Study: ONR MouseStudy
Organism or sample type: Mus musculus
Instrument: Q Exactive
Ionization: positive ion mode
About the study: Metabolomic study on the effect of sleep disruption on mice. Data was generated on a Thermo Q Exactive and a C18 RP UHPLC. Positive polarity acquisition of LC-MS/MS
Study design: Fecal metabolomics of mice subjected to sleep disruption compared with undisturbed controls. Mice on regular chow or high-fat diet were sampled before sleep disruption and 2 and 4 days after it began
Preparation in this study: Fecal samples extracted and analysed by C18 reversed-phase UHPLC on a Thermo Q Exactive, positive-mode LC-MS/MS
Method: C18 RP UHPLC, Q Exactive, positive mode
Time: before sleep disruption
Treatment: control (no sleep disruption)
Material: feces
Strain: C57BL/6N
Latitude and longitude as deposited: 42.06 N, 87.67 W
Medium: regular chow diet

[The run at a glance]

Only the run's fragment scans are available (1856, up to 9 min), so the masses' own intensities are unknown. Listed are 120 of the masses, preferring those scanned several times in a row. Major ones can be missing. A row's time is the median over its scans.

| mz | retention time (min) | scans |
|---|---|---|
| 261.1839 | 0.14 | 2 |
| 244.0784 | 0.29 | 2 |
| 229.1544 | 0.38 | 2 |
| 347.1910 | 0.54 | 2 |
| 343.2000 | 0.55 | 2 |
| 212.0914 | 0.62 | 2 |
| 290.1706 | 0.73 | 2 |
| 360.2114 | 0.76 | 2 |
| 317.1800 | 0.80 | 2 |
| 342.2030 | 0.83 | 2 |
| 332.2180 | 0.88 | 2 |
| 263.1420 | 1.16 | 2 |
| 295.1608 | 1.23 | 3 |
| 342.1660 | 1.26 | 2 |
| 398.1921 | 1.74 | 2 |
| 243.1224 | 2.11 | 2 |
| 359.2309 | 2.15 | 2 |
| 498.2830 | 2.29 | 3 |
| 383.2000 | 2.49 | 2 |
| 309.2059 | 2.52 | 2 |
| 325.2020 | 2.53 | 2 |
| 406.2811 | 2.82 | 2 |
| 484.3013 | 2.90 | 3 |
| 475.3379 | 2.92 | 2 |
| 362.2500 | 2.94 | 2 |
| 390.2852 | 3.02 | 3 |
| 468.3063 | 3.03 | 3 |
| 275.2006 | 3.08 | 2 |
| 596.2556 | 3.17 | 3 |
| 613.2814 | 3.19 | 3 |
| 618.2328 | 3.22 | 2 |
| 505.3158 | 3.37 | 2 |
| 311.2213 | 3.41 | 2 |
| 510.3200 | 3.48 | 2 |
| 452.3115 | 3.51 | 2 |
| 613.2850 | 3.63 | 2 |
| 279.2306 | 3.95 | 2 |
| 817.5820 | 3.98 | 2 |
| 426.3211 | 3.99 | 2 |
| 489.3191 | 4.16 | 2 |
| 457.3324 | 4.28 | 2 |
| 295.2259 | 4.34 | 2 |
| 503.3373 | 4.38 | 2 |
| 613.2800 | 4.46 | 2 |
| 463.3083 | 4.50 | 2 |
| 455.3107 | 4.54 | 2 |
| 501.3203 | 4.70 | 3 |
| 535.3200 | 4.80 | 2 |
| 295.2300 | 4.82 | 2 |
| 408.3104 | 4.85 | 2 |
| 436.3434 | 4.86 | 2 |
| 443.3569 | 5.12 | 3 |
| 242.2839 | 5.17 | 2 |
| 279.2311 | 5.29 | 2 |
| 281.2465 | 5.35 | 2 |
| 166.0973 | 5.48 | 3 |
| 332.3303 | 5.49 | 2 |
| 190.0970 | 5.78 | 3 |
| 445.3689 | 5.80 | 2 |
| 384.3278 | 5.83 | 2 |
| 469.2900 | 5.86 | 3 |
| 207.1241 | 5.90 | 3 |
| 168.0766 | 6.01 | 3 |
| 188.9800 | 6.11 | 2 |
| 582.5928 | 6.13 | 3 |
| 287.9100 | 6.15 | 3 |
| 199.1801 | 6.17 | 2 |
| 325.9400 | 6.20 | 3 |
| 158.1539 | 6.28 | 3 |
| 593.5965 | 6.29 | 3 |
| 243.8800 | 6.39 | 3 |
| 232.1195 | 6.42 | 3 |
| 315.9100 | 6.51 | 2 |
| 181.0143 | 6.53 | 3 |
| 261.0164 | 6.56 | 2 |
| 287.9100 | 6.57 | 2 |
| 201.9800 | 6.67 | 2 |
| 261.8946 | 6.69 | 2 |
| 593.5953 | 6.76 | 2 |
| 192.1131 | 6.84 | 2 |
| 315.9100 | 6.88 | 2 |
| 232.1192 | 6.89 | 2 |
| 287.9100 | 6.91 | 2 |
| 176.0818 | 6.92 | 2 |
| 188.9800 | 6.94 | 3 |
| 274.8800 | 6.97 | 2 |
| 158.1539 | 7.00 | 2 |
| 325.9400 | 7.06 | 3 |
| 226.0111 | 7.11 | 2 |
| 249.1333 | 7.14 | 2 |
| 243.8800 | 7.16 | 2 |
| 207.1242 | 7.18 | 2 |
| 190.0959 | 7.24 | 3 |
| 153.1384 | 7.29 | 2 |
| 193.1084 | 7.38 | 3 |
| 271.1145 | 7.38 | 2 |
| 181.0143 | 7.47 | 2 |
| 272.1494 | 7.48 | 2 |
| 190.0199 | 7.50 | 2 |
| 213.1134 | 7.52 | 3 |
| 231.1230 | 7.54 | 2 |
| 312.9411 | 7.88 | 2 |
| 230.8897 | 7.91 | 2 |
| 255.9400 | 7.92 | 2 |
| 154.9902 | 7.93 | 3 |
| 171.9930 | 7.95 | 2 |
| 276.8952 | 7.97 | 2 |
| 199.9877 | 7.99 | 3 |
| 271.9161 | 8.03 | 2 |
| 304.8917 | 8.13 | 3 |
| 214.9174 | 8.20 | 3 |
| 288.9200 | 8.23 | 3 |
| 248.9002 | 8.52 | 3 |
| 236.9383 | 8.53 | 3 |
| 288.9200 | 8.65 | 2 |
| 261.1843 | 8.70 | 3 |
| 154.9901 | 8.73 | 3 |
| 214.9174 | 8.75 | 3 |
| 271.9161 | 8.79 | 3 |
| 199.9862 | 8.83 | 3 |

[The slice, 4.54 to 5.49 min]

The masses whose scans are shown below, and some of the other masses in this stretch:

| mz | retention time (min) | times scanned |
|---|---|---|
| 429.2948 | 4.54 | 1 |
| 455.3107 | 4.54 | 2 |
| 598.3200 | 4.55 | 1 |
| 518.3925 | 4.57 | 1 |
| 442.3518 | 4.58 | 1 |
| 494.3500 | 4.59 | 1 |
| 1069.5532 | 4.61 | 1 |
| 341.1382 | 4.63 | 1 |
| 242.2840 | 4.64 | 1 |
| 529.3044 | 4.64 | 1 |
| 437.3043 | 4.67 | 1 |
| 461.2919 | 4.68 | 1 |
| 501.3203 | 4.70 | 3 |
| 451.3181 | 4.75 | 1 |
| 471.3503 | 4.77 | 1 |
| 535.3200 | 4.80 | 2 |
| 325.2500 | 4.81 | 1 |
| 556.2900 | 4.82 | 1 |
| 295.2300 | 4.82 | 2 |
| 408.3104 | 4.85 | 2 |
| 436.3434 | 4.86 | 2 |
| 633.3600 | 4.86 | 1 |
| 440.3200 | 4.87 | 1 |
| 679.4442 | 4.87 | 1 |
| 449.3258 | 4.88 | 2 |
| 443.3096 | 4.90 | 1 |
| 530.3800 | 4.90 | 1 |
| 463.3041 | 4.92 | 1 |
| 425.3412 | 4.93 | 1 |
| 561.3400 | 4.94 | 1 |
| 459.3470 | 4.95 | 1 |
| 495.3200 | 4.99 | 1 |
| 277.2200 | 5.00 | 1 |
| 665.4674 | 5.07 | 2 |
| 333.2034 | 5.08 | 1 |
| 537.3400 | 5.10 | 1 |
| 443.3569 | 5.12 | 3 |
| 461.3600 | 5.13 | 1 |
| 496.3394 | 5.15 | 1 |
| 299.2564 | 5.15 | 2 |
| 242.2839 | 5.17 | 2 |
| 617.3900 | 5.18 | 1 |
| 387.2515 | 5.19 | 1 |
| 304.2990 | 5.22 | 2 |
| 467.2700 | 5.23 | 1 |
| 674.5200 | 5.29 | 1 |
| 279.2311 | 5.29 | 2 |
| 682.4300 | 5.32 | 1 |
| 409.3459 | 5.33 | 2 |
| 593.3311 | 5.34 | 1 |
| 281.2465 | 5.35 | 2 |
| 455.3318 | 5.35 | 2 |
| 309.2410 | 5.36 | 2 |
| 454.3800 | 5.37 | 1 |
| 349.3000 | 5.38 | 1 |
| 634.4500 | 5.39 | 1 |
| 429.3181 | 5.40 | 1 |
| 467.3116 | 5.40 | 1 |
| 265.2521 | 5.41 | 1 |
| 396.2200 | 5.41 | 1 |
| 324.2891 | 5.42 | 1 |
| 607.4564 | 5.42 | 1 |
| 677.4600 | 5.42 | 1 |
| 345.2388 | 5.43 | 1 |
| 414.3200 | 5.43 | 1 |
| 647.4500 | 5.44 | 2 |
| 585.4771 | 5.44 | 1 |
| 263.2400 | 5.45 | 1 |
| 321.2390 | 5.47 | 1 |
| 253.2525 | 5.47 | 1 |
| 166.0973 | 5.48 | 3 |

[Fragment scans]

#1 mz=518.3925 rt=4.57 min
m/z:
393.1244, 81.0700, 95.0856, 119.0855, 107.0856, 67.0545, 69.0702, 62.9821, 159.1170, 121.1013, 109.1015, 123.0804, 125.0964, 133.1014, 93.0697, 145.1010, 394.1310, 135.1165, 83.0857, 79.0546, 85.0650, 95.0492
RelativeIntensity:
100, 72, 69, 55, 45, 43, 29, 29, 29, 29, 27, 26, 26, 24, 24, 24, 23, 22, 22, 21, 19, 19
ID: By mass alone: 159.1170 C12H15+, 145.1010 C11H13+, 135.1165 C10H15+, 133.1014 C10H13+, 119.0855 C9H11+, 109.1015 C8H13+, 107.0856 C8H11+, 95.0856 C7H11+, 93.0697 C7H9+, 83.0857 C6H11+, 81.0700 C6H9+, 79.0546 C6H7+, 69.0702 C5H9+, 67.0545 C5H7+.

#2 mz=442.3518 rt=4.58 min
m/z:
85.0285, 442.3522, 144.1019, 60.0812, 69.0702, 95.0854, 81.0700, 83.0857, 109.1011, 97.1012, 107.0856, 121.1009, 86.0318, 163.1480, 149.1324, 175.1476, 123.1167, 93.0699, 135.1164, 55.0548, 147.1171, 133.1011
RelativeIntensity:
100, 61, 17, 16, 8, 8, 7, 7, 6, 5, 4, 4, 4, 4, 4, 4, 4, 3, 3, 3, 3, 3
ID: CAR 18:1;O, C25H47NO5, [M+H]+; acylcarnitine by its class-specific fragments.
Assigned peaks: 442.3522 C25H48NO5+ precursor | 144.1019 C7H14NO2+ | 109.1011 C8H13+ | 107.0856 C8H11+ | 97.1012 C7H13+ | 95.0854 C7H11+ | 85.0285 C4H5O2+ | 83.0857 C6H11+ | 81.0700 C6H9+ | 69.0702 C5H9+ | 60.0812 C3H10N+

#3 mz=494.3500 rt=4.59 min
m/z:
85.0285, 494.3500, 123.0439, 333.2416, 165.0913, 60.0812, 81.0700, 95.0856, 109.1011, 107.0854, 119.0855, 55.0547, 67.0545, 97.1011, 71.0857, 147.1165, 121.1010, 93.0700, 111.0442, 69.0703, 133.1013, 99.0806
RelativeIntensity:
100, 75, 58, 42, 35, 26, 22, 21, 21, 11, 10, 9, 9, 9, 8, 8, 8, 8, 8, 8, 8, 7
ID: [M+H]+ of CAR 21:4;O2, C28H47NO6 (rule-based lipid annotation).
Assigned peaks: 494.3500 C28H48NO6+ precursor | 333.2416 C21H33O3+ loss of C7H15NO3 | 165.0913 C10H13O2+ | 147.1165 C11H15+ | 133.1013 C10H13+ | 123.0439 C7H7O2+ | 119.0855 C9H11+ | 111.0442 C6H7O2+ | 109.1011 C8H13+ | 107.0854 C8H11+ | 99.0806 C6H11O+ | 97.1011 C7H13+ | 95.0856 C7H11+ | 93.0700 C7H9+ | 85.0285 C4H5O2+ | 81.0700 C6H9+ | 71.0857 C5H11+ | 69.0703 C5H9+ | 67.0545 C5H7+ | 60.0812 C3H10N+ | 55.0547 C4H7+

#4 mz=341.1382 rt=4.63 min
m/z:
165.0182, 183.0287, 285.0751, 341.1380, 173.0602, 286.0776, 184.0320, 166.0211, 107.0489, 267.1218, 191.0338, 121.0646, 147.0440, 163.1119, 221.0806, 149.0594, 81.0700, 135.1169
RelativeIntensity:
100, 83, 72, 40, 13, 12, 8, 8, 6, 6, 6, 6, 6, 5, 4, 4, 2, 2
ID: Tentative: 8-Prenylnaringenin (C20H20O5, [M+H]+), C(C=C(C)C)c1c(O)cc(O)c2c1OC(c1ccc(O)cc1)CC2=O, or a close isomer. The spectrum does not separate it from 6-Prenylnaringenin (CC(C)=CCc1c(O)cc2c(c1O)C(=O)CC(c1ccc(O)cc1)O2). Compound class: Phenylpropanoids and polyketides / Flavonoids.
Assigned peaks: 341.1380 C20H21O5+ precursor | 285.0751 C16H13O5+ loss of C4H8 | 221.0806 C12H13O4+ loss of C8H8O | 191.0338 C10H7O4+ loss of C10H14O | 183.0287 C8H7O5+ loss of C12H14 | 165.0182 C8H5O4+ loss of C12H16O | 147.0440 C9H7O2+ loss of C11H14O3 | 121.0646 C8H9O+ | 107.0489 C7H7O+

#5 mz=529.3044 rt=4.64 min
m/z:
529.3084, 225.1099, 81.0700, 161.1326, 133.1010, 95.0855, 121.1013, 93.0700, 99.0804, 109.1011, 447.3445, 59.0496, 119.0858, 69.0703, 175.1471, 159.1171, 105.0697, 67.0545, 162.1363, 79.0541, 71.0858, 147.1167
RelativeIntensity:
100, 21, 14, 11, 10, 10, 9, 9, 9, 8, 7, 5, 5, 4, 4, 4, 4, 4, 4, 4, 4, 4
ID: By mass alone: 161.1326 C12H17+, 159.1171 C12H15+, 147.1167 C11H15+, 133.1010 C10H13+, 119.0858 C9H11+, 109.1011 C8H13+, 105.0697 C8H9+, 95.0855 C7H11+, 93.0700 C7H9+, 81.0700 C6H9+, 79.0541 C6H7+, 71.0858 C5H11+, 69.0703 C5H9+, 67.0545 C5H7+, 59.0496 C3H7O+.

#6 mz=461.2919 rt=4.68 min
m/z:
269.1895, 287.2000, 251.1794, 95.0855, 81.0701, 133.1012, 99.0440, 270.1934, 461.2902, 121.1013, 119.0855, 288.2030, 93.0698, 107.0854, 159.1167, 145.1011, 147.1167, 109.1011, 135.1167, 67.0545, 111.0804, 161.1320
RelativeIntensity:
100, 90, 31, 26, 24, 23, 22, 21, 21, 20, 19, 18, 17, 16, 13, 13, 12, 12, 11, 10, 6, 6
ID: C27H41O6+; most likely C27H40O6 as [M+H]+. No structure assigned. (p = 0.87). Class: Steroids and steroid derivatives.
Assigned peaks: 461.2902 C27H41O6+ precursor | 287.2000 C19H27O2+ loss of C8H14O4 | 269.1895 C19H25O+ loss of C8H16O5 | 251.1794 C19H23+ | 161.1320 C12H17+ | 159.1167 C12H15+ | 147.1167 C11H15+ | 145.1011 C11H13+ | 135.1167 C10H15+ | 133.1012 C10H13+ | 119.0855 C9H11+ | 111.0804 C7H11O+ | 109.1011 C8H13+ | 107.0854 C8H11+ | 99.0440 C5H7O2+ | 95.0855 C7H11+ | 93.0698 C7H9+ | 81.0701 C6H9+ | 67.0545 C5H7+

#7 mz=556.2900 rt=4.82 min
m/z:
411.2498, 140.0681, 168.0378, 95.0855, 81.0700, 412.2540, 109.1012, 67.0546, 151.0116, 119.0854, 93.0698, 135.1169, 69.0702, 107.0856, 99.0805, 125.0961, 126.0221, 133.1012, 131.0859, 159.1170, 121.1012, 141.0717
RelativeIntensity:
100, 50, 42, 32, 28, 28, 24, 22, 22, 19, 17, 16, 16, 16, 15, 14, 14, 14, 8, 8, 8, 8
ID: By mass alone: 159.1170 C12H15+, 135.1169 C10H15+, 133.1012 C10H13+, 131.0859 C10H11+, 119.0854 C9H11+, 109.1012 C8H13+, 107.0856 C8H11+, 95.0855 C7H11+, 93.0698 C7H9+, 81.0700 C6H9+, 69.0702 C5H9+, 67.0546 C5H7+.

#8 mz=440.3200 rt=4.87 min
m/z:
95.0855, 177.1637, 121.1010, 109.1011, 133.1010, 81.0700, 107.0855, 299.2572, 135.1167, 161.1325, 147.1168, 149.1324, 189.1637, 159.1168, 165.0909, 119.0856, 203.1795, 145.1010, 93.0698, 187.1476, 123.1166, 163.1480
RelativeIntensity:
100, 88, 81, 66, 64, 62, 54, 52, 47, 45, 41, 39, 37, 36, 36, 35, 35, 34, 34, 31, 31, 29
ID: By mass alone: 163.1480 C12H19+, 161.1325 C12H17+, 159.1168 C12H15+, 149.1324 C11H17+, 147.1168 C11H15+, 145.1010 C11H13+, 135.1167 C10H15+, 133.1010 C10H13+, 123.1166 C9H15+, 119.0856 C9H11+, 109.1011 C8H13+, 107.0855 C8H11+, 95.0855 C7H11+, 93.0698 C7H9+, 81.0700 C6H9+. Tentative formulas, best first: C25H46NO3S+, score 0.33; C21H46NO8+, score 0.31.

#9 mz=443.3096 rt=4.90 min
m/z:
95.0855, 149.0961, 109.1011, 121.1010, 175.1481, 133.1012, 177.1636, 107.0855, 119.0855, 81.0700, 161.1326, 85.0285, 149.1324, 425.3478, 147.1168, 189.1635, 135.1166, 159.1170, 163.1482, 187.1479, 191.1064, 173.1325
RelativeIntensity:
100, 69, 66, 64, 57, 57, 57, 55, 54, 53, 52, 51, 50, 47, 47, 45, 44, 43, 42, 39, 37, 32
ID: By mass alone: 173.1325 C13H17+, 163.1482 C12H19+, 161.1326 C12H17+, 159.1170 C12H15+, 149.1324 C11H17+, 147.1168 C11H15+, 135.1166 C10H15+, 133.1012 C10H13+, 119.0855 C9H11+, 109.1011 C8H13+, 107.0855 C8H11+, 95.0855 C7H11+, 85.0285 C4H5O2+, 81.0700 C6H9+. Tentative formulas, best first: C23H43N2O6+, score 0.08.

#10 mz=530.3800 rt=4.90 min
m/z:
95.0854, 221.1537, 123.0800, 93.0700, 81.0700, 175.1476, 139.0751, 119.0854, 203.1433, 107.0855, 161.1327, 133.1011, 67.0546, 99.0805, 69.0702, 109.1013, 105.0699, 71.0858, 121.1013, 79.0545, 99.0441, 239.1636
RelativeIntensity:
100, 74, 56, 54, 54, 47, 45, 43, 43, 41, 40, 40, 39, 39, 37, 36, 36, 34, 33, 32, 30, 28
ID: By mass alone: 161.1327 C12H17+, 133.1011 C10H13+, 119.0854 C9H11+, 109.1013 C8H13+, 107.0855 C8H11+, 105.0699 C8H9+, 95.0854 C7H11+, 93.0700 C7H9+, 81.0700 C6H9+, 79.0545 C6H7+, 71.0858 C5H11+, 69.0702 C5H9+, 67.0546 C5H7+. Tentative formulas, best first: C27H52N3O7+, score 0.12; C32H52NO5+, score 0.10.

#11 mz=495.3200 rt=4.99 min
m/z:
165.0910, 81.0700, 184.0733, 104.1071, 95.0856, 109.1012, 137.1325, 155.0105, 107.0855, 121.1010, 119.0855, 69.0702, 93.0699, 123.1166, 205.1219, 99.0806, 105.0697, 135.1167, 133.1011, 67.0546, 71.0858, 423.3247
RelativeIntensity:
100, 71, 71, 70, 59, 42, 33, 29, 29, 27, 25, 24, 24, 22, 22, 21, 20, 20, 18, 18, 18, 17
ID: By mass alone: 137.1325 C10H17+, 135.1167 C10H15+, 133.1011 C10H13+, 123.1166 C9H15+, 119.0855 C9H11+, 109.1012 C8H13+, 107.0855 C8H11+, 105.0697 C8H9+, 104.1071 C5H14NO+, 95.0856 C7H11+, 93.0699 C7H9+, 81.0700 C6H9+, 71.0858 C5H11+, 69.0702 C5H9+, 67.0546 C5H7+. Tentative formulas, best first: C30H43N2O4+, score 0.11.

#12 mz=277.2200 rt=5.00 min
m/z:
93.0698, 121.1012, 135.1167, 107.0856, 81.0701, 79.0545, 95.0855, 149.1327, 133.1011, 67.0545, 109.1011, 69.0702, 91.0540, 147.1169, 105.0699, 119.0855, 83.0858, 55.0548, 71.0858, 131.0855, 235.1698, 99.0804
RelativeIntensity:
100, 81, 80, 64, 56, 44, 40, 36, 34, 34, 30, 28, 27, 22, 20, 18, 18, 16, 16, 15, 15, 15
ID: By mass alone: 71.0858 C5H11+, 69.0702 C5H9+, 67.0545 C5H7+, 55.0548 C4H7+. Tentative formulas, best first: C15H33O2S+, score 0.18.

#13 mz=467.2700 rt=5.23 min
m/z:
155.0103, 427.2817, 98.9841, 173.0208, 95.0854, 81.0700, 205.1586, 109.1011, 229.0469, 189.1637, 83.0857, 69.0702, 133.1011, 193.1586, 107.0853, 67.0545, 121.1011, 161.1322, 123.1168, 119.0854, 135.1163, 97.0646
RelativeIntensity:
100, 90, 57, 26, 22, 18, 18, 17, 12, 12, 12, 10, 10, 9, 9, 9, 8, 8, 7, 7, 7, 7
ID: By mass alone: 161.1322 C12H17+, 135.1163 C10H15+, 133.1011 C10H13+, 123.1168 C9H15+, 119.0854 C9H11+, 109.1011 C8H13+, 107.0853 C8H11+, 95.0854 C7H11+, 83.0857 C6H11+, 81.0700 C6H9+, 69.0702 C5H9+, 67.0545 C5H7+.

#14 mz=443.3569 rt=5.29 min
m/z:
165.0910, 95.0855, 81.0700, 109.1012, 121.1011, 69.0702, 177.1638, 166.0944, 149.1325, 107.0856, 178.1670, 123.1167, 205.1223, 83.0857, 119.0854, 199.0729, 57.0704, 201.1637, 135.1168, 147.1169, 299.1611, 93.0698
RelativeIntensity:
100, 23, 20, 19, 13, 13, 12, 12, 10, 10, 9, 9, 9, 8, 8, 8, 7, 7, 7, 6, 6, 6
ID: Tentative formulas, best first: C23H47N4O4+, score 0.52. If right, neutral C23H46N4O4, [M+H]+. If C23H47N4O4+: fragment formulas: 205.1223 C13H17O2+, 201.1637 C15H21+, 177.1638 C13H21+, 165.0910 C10H13O2+, 149.1325 C11H17+, 147.1169 C11H15+, 135.1168 C10H15+, 123.1167 C9H15+, 119.0854 C9H11+, 109.1012 C8H13+, 107.0856 C8H11+, 95.0855 C7H11+, 93.0698 C7H9+, 83.0857 C6H11+, 81.0700 C6H9+, 69.0702 C5H9+, 57.0704 C4H9+.

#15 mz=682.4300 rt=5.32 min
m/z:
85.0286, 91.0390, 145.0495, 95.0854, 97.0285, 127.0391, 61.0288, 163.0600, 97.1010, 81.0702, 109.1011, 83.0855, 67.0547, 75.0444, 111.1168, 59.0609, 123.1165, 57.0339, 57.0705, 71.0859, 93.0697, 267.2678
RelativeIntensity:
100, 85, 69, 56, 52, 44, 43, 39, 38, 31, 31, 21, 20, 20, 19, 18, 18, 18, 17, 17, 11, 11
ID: C33H64NO13+; most likely C33H60O13 as [M+NH4]+. No structure assigned. (p = 0.89).
Assigned peaks: 267.2678 C18H35O+ | 163.0600 C6H11O5+ | 145.0495 C6H9O4+ | 127.0391 C6H7O3+ | 123.1165 C9H15+ | 111.1168 C8H15+ | 109.1011 C8H13+ | 97.1010 C7H13+ | 97.0285 C5H5O2+ | 95.0854 C7H11+ | 93.0697 C7H9+ | 91.0390 C3H7O3+ | 85.0286 C4H5O2+ | 83.0855 C6H11+ | 81.0702 C6H9+ | 75.0444 C3H7O2+ | 71.0859 C5H11+ | 67.0547 C5H7+ | 61.0288 C2H5O2+ | 57.0705 C4H9+ | 57.0339 C3H5O+

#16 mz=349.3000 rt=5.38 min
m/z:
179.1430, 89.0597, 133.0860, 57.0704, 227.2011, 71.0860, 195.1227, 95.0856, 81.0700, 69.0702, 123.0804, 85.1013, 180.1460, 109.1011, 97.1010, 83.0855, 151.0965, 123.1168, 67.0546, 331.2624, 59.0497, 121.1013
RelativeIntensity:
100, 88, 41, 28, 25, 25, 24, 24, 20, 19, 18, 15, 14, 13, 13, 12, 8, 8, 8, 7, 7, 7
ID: By mass alone: 123.1168 C9H15+, 109.1011 C8H13+, 97.1010 C7H13+, 95.0856 C7H11+, 89.0597 C4H9O2+, 85.1013 C6H13+, 83.0855 C6H11+, 81.0700 C6H9+, 71.0860 C5H11+, 69.0702 C5H9+, 67.0546 C5H7+, 59.0497 C3H7O+, 57.0704 C4H9+.

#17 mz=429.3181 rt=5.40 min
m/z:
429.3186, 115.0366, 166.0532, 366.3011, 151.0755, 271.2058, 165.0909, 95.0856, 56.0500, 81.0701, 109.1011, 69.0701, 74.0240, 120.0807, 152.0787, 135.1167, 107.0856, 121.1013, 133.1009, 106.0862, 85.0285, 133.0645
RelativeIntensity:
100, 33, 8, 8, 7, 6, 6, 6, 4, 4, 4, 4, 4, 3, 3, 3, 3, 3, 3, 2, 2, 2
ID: C22H46NaO6+; most likely C22H46O6 as [M+Na]+. No structure assigned. A better scan would help confirm this. (p = 0.72).
Assigned peaks: 429.3186 C22H46NaO6+ precursor | 165.0909 C10H13O2+ | 151.0755 C9H11O2+ | 135.1167 C10H15+ | 133.1009 C10H13+ | 133.0645 C9H9O+ | 115.0366 C3H8NaO3+ | 109.1011 C8H13+ | 107.0856 C8H11+ | 95.0856 C7H11+ | 85.0285 C4H5O2+ | 81.0701 C6H9+ | 69.0701 C5H9+

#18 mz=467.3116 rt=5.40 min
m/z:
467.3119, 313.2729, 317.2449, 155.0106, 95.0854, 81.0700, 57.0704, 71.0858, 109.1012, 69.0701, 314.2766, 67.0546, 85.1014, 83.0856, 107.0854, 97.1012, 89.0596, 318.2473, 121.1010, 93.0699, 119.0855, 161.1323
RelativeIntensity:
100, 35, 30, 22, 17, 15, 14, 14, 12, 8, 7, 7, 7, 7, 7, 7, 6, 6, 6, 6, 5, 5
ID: By mass alone: 161.1323 C12H17+, 119.0855 C9H11+, 109.1012 C8H13+, 107.0854 C8H11+, 97.1012 C7H13+, 95.0854 C7H11+, 93.0699 C7H9+, 89.0596 C4H9O2+, 85.1014 C6H13+, 83.0856 C6H11+, 81.0700 C6H9+, 71.0858 C5H11+, 69.0701 C5H9+, 67.0546 C5H7+, 57.0704 C4H9+.

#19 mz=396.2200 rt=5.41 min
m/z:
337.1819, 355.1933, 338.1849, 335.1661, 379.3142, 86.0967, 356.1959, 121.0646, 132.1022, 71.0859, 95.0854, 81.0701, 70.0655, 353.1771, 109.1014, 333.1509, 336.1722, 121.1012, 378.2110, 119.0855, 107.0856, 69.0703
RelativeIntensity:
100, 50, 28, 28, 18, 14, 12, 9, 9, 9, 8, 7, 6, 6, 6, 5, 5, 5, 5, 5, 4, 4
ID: Tentative formulas, best first: C21H34NO4S+, score 0.74. If right, neutral C21H33NO4S, [M+H]+. If C21H34NO4S+: fragment formulas: 378.2110 C21H32NO3S+, 355.1933 C19H31O4S+, 353.1771 C19H29O4S+, 337.1819 C19H29O3S+, 335.1661 C19H27O3S+, 333.1509 C19H25O3S+, 132.1022 C6H14NO2+, 121.0646 C8H9O+, 119.0855 C9H11+, 109.1014 C8H13+, 107.0856 C8H11+, 95.0854 C7H11+, 86.0967 C5H12N+, 81.0701 C6H9+, 71.0859 C5H11+, 70.0655 C4H8N+, 69.0703 C5H9+.

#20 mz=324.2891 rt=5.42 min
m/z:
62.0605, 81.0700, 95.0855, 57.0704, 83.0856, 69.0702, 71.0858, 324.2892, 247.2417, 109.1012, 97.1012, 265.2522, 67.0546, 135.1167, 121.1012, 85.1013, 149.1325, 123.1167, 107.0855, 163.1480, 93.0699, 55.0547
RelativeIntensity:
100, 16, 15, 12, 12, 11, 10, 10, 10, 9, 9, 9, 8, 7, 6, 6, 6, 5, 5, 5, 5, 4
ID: A weak lead: NAE 18:2, C20H37NO2, [M+H]+. (p = 0.68).
Assigned peaks: 324.2892 C20H38NO2+ precursor | 265.2522 C18H33O+ loss of C2H5NO | 247.2417 C18H31+ loss of C2H7NO2 | 163.1480 C12H19+ loss of C8H19NO2 | 149.1325 C11H17+ loss of C9H21NO2 | 135.1167 C10H15+ loss of C10H23NO2 | 123.1167 C9H15+ | 109.1012 C8H13+ | 107.0855 C8H11+ | 97.1012 C7H13+ | 95.0855 C7H11+ | 93.0699 C7H9+ | 85.1013 C6H13+ | 83.0856 C6H11+ | 81.0700 C6H9+ | 71.0858 C5H11+ | 69.0702 C5H9+ | 67.0546 C5H7+ | 62.0605 C2H8NO+ | 57.0704 C4H9+ | 55.0547 C4H7+

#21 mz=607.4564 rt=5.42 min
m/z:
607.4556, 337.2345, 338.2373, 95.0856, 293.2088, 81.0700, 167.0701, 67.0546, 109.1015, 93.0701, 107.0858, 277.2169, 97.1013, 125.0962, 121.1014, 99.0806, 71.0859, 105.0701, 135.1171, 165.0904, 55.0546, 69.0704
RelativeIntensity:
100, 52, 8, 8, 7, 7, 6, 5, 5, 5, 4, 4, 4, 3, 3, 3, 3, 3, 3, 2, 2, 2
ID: Best ion formula, uncertain: C34H64NaO7+.
Assigned peaks: 607.4556 C34H64NaO7+ precursor | 337.2345 C18H34NaO4+ | 293.2088 C16H30NaO3+ | 277.2169 C18H29O2+ | 167.0701 C9H11O3+ | 165.0904 C10H13O2+ | 135.1171 C10H15+ | 125.0962 C8H13O+ | 109.1015 C8H13+ | 107.0858 C8H11+ | 105.0701 C8H9+ | 99.0806 C6H11O+ | 97.1013 C7H13+ | 95.0856 C7H11+ | 93.0701 C7H9+ | 81.0700 C6H9+ | 71.0859 C5H11+ | 67.0546 C5H7+ | 55.0546 C4H7+

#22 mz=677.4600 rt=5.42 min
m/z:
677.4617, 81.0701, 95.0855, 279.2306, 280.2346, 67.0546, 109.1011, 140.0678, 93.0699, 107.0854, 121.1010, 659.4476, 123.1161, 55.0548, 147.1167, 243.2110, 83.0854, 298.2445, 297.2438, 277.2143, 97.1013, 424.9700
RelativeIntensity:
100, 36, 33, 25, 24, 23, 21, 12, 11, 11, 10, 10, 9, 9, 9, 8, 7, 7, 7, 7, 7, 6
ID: Losses from the precursor: H2O to 659.4476. By mass alone: 147.1167 C11H15+, 109.1011 C8H13+, 107.0854 C8H11+, 97.1013 C7H13+, 95.0855 C7H11+, 93.0699 C7H9+, 83.0854 C6H11+, 81.0701 C6H9+, 67.0546 C5H7+, 55.0548 C4H7+.

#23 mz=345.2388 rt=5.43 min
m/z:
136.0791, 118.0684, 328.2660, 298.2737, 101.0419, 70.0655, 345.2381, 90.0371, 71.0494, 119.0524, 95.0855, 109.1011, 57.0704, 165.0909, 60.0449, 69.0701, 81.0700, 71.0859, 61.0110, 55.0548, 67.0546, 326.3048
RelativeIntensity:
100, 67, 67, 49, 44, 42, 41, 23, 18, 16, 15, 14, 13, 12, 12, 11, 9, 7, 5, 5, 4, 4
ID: By mass alone: 109.1011 C8H13+, 95.0855 C7H11+, 81.0700 C6H9+, 71.0859 C5H11+, 70.0655 C4H8N+, 69.0701 C5H9+, 60.0449 C2H6NO+, 57.0704 C4H9+.

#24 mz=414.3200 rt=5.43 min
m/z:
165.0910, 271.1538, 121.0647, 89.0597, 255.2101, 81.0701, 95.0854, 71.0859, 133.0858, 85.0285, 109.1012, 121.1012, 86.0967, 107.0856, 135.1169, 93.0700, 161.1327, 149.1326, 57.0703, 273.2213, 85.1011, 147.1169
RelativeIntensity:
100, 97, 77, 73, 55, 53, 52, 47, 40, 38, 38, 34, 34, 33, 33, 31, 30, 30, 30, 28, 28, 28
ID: Best ion formula, uncertain: C23H44NO5+. (p = 0.80).
Assigned peaks: 271.1538 C14H23O5+ loss of C9H21N | 165.0910 C10H13O2+ | 161.1327 C12H17+ | 149.1326 C11H17+ | 147.1169 C11H15+ | 135.1169 C10H15+ | 121.0647 C8H9O+ | 109.1012 C8H13+ | 107.0856 C8H11+ | 95.0854 C7H11+ | 93.0700 C7H9+ | 86.0967 C5H12N+ | 85.1011 C6H13+ | 85.0285 C4H5O2+ | 81.0701 C6H9+ | 71.0859 C5H11+ | 57.0703 C4H9+

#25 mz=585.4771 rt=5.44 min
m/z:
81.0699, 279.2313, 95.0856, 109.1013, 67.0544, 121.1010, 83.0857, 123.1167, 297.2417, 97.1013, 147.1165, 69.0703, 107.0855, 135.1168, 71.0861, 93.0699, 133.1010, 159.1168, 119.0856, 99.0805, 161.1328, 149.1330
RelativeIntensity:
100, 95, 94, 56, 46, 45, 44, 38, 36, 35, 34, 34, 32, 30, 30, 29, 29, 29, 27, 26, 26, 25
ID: By mass alone: 161.1328 C12H17+, 159.1168 C12H15+, 149.1330 C11H17+, 147.1165 C11H15+, 135.1168 C10H15+, 133.1010 C10H13+, 123.1167 C9H15+, 119.0856 C9H11+, 109.1013 C8H13+, 107.0855 C8H11+, 97.1013 C7H13+, 95.0856 C7H11+, 93.0699 C7H9+, 83.0857 C6H11+, 81.0699 C6H9+, 71.0861 C5H11+, 69.0703 C5H9+, 67.0544 C5H7+.

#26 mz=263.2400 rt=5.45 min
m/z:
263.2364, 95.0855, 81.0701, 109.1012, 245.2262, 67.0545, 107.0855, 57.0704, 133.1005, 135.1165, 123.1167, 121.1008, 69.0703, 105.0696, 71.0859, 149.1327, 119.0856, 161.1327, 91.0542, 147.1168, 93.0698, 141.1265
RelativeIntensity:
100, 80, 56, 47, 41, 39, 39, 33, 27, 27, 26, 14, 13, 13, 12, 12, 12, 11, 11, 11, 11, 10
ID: By mass alone: 57.0704 C4H9+.

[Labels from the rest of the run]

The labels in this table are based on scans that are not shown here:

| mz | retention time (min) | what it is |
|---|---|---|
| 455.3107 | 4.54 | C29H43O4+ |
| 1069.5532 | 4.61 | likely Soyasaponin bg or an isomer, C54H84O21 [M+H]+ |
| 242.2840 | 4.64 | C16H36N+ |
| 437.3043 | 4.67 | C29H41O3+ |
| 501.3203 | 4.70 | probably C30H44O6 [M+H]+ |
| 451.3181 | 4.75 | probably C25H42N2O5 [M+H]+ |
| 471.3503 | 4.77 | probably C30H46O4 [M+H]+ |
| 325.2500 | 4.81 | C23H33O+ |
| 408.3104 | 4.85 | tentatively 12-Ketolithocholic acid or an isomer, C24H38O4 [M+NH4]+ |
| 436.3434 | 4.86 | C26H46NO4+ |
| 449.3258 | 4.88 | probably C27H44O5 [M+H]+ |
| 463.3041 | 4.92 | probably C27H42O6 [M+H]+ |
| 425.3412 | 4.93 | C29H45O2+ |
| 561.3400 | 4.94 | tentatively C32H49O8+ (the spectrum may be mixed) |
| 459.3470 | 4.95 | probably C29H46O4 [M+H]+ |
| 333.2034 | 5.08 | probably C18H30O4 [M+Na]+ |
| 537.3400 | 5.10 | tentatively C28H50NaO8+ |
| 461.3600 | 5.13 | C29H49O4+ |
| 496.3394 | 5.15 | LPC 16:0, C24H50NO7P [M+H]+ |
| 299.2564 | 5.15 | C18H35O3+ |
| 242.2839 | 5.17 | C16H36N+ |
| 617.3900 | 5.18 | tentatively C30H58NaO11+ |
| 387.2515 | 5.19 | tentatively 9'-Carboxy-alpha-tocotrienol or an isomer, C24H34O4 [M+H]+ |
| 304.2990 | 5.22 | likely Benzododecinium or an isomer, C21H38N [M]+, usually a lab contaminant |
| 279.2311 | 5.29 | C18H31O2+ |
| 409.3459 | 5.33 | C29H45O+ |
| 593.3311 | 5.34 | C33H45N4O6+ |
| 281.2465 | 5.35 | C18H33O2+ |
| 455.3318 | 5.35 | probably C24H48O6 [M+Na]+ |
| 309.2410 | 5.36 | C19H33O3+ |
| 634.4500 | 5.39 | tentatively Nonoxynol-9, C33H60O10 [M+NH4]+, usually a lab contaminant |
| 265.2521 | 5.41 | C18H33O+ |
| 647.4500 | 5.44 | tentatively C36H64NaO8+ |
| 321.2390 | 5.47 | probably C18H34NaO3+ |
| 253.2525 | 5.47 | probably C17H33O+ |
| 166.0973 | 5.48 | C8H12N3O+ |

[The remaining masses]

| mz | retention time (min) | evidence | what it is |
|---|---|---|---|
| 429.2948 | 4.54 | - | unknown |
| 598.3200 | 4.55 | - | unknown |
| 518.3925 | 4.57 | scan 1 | unknown |
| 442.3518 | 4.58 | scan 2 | CAR 18:1;O, C25H47NO5 [M+H]+ |
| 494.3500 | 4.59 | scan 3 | CAR 21:4;O2, C28H47NO6 [M+H]+ |
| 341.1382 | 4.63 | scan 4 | tentatively 8-Prenylnaringenin or an isomer, C20H20O5 [M+H]+ |
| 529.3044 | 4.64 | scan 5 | unknown |
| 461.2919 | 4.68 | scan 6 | probably C27H40O6 [M+H]+ |
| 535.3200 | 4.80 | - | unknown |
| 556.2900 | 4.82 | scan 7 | unknown |
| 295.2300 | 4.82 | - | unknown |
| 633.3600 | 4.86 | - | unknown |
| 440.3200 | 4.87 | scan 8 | unknown |
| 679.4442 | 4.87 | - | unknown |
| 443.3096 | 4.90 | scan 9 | unknown |
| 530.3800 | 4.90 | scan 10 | unknown |
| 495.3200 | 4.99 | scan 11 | unknown |
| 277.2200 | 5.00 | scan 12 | unknown |
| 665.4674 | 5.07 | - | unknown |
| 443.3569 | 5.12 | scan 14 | unknown |
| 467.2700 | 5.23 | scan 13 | unknown |
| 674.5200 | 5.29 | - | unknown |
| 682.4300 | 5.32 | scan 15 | probably C33H60O13 [M+NH4]+ |
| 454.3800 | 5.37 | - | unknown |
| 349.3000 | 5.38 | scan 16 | unknown |
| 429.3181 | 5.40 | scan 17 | probably C22H46O6 [M+Na]+ |
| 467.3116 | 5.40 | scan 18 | unknown |
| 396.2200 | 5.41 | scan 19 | unknown |
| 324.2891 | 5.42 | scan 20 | tentatively NAE 18:2, C20H37NO2 [M+H]+ |
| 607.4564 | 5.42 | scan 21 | tentatively C34H64NaO7+ |
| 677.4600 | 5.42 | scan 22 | unknown |
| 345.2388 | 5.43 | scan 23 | unknown |
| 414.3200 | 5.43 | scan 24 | tentatively C23H44NO5+ |
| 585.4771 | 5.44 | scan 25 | unknown |
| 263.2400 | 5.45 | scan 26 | unknown |